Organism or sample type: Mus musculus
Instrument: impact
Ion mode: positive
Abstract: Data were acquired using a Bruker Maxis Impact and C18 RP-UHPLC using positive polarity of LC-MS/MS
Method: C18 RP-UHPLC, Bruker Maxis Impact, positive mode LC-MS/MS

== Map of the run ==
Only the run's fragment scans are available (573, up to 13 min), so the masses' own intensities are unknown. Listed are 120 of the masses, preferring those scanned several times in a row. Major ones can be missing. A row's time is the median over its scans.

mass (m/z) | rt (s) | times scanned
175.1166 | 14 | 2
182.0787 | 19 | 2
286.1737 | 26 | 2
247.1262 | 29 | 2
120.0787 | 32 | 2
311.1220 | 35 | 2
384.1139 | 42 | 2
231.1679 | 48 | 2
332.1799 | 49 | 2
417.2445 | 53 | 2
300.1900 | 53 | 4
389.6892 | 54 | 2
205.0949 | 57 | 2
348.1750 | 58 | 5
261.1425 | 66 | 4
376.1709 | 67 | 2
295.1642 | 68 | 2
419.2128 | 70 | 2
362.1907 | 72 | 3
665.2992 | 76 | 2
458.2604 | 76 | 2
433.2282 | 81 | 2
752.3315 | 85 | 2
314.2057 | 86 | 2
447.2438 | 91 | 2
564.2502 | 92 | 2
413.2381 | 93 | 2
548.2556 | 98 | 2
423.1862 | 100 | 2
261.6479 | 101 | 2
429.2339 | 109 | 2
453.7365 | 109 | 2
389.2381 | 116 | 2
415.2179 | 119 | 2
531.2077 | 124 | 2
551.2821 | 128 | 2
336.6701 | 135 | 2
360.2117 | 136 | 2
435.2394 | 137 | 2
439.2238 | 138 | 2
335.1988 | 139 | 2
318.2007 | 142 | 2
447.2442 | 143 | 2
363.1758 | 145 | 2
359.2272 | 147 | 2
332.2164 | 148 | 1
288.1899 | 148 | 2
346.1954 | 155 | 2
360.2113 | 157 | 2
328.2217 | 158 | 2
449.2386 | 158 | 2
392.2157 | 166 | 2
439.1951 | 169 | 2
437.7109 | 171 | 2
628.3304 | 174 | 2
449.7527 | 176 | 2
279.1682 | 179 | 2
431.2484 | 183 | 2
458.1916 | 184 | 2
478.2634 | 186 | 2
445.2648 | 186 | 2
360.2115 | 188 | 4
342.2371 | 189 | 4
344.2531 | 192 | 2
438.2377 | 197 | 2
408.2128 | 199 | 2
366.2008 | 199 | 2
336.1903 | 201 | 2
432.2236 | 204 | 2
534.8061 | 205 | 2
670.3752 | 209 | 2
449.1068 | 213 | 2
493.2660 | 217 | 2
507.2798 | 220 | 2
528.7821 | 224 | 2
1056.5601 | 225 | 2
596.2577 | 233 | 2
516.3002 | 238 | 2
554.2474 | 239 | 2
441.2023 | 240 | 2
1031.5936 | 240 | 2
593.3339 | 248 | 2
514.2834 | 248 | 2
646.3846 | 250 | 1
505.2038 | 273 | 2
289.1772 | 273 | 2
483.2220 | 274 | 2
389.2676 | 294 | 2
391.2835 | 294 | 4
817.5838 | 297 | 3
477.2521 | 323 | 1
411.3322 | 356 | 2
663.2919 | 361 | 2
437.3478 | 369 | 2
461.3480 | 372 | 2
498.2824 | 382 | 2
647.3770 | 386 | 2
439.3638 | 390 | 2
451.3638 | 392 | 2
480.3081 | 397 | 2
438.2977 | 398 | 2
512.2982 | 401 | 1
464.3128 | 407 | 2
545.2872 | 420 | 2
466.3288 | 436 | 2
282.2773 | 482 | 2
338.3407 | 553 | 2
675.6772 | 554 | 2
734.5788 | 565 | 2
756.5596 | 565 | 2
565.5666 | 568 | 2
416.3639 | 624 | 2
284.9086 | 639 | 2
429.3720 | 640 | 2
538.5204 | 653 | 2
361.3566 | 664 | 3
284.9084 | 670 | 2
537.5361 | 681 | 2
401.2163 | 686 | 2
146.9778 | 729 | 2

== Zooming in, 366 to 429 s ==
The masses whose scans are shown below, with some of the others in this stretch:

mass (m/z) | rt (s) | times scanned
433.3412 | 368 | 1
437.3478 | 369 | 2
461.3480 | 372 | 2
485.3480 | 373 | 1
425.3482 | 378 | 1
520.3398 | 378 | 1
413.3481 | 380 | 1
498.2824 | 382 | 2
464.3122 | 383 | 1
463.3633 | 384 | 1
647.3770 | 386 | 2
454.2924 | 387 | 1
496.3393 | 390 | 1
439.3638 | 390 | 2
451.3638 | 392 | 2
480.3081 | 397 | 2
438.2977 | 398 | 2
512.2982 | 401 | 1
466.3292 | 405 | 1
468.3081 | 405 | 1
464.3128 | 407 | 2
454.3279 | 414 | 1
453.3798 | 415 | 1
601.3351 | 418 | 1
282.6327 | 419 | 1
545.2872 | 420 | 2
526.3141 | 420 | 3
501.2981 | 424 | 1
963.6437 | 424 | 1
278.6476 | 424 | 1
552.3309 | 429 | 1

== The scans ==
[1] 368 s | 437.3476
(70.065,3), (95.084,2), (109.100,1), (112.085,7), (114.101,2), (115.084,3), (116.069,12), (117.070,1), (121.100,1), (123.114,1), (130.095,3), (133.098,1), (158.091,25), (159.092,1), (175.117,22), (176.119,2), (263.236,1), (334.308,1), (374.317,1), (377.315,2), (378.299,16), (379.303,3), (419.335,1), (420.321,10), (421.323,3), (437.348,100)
Assigned product ions: 378.299 C23H40NO3+, 175.117 C6H15N4O2+, 158.091 C6H12N3O2+. Probably FA 18:2 amide of arginine, C24H44N4O3, as [M+H]+. Estimated probability 0.75.

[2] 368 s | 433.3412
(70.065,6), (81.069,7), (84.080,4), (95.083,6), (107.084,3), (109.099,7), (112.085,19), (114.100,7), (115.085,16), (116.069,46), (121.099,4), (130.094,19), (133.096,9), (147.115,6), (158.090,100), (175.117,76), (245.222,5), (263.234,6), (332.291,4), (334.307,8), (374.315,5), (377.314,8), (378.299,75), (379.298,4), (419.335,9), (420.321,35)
Small ions: 116.069 C5H10NO2+, 115.085 C5H11N2O+, 114.100 C5H12N3+, 81.069 C6H9+, 70.065 C4H8N+.

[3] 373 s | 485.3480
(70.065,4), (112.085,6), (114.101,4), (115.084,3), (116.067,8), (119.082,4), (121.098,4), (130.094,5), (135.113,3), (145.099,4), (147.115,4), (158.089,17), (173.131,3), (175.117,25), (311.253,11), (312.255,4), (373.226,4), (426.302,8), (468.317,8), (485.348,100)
Fragments: 468.317 C28H42N3O3+, 311.253 C19H35O3+, 175.117 C6H15N4O2+. C28H45N4O3+; most likely C28H44N4O3 as [M+H]+. No structure assigned. Estimated probability 0.83. Likely class: Carboxylic acids and derivatives.

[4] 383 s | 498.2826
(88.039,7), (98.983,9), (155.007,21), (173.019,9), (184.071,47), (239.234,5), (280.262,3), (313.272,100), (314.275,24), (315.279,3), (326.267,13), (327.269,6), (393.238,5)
Fragments: 326.267 C19H36NO3+, 313.272 C19H37O3+, 184.071 C5H15NO4P+, 155.007 C3H8O5P+. A weak lead: LPS 16:0, C22H44NO9P, [M+H]+. Estimated probability 0.69.

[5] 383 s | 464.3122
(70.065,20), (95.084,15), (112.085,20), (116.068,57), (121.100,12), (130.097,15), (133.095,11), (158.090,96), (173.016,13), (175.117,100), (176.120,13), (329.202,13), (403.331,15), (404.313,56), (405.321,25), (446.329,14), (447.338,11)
Composition C23H47NO6P+; not identified further. This scan alone may not settle the call.

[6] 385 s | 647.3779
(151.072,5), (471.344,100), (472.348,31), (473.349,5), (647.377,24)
C34H56NaO10+; most likely C34H56O10 as [M+Na]+. No structure assigned. Estimated probability 0.87.

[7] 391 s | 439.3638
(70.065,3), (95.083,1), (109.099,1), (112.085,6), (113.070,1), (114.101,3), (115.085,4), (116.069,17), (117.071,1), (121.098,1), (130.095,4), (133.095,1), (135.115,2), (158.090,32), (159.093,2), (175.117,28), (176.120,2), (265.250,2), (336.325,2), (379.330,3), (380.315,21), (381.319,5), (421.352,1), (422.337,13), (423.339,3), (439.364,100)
Fragment formulas: 380.315 C23H42NO3+, 175.117 C6H15N4O2+, 158.090 C6H12N3O2+, 116.069 C5H10NO2+. A weak lead: FA 18:1 amide of arginine, C24H46N4O3, [M+H]+. Estimated probability 0.51.

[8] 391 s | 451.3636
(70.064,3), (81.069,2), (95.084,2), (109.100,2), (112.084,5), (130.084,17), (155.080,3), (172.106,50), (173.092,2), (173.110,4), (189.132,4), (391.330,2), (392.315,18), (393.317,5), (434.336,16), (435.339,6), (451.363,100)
Peaks explained: 392.315 C24H42NO3+, 172.106 C7H14N3O2+, 130.084 C6H12NO2+. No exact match. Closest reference: FA 18:2 amide of arginine ([M+H]+ 437.3486), shifted by +14.0157 (+CH2). That gives C25H46N4O3 ([M+H]+). Likely change: one more CH2 (methylated form or homolog). Treat the relationship as a lead only.

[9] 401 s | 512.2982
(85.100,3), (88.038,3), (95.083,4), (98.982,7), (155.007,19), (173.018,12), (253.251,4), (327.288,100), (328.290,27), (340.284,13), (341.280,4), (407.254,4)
Peaks explained: 340.284 C20H38NO3+, 327.288 C20H39O3+, 173.018 C3H10O6P+, 98.982 H4O4P+. Probably LPS 17:0, C23H46NO9P, as [M+H]+. Estimated probability 0.80.

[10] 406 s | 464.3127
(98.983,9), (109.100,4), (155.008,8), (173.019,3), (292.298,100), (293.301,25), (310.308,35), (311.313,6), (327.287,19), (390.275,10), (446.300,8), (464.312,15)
Fragments: 310.308 C20H40NO+, 292.298 C20H38N+. A weak lead: LPE O-18:2, C23H46NO6P, [M+H]+. Estimated probability 0.55.

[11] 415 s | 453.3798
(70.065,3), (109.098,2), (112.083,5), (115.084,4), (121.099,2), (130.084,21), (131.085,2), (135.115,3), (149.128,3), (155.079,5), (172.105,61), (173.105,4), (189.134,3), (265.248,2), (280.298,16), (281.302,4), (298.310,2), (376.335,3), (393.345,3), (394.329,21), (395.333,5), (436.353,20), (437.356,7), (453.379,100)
Fragments: 394.329 C24H44NO3+, 280.298 C19H38N+, 173.105 C11H13N2+, 172.105 C7H14N3O2+, 155.079 C7H11N2O2+, 115.084 C5H11N2O+. C25H49N4O3+; most likely C25H48N4O3 as [M+H]+. No structure assigned. Estimated probability 0.93.

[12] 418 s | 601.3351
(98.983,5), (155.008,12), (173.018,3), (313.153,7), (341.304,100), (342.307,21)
Fragment formulas: 341.304 C21H41O3+, 155.008 C3H8O5P+, 98.983 H4O4P+. Probably LPI 18:0, C27H53O12P, as [M+H]+. Estimated probability 0.77.

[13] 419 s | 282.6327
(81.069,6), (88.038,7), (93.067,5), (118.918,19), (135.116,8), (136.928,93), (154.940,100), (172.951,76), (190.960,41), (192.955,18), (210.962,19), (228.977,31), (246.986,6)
Likely inorganic or metal-containing ion. Estimated probability 0.80.

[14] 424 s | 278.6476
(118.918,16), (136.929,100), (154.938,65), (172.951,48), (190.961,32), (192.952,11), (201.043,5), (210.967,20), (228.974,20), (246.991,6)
Likely inorganic or metal-containing ion. Estimated probability 0.80.

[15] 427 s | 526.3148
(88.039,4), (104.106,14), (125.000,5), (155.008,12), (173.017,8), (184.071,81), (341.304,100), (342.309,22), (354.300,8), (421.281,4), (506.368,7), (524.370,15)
Assigned product ions: 341.304 C21H41O3+, 184.071 C5H15NO4P+, 155.008 C3H8O5P+, 104.106 C5H14NO+, 88.039 C3H6NO2+. A weak lead: LPS 18:0, C24H48NO9P, [M+H]+. Estimated probability 0.57.

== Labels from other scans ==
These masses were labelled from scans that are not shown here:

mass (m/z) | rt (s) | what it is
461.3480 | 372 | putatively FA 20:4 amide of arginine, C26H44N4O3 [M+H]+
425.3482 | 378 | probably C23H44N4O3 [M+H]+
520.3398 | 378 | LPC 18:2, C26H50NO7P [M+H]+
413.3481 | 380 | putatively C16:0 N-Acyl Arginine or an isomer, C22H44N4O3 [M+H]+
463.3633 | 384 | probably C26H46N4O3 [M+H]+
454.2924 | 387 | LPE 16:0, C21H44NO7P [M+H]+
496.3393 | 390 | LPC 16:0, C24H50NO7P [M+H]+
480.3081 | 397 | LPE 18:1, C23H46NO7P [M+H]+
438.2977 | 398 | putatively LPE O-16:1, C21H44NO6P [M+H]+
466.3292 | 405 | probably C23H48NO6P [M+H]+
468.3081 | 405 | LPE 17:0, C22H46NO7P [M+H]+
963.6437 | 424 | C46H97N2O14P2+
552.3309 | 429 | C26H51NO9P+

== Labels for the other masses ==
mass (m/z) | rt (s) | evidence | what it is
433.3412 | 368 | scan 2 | unknown
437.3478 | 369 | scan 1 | likely FA 18:2 amide of arginine, C24H44N4O3 [M+H]+
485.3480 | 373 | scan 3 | probably C28H44N4O3 [M+H]+
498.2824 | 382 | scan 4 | tentatively LPS 16:0, C22H44NO9P [M+H]+
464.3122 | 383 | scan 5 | probably C23H47NO6P+
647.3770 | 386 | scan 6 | probably C34H56O10 [M+Na]+
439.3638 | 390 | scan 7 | tentatively FA 18:1 amide of arginine, C24H46N4O3 [M+H]+
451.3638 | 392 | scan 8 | probably C25H46N4O3 [M+H]+
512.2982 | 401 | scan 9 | likely LPS 17:0, C23H46NO9P [M+H]+
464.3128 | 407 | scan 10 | tentatively LPE O-18:2, C23H46NO6P [M+H]+
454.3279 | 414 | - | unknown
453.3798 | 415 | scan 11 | probably C25H48N4O3 [M+H]+
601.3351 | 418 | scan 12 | likely LPI 18:0, C27H53O12P [M+H]+
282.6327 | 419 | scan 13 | probably an inorganic or metal-containing ion
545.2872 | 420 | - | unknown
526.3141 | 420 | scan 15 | tentatively LPS 18:0, C24H48NO9P [M+H]+
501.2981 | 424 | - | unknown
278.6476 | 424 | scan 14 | probably an inorganic or metal-containing ion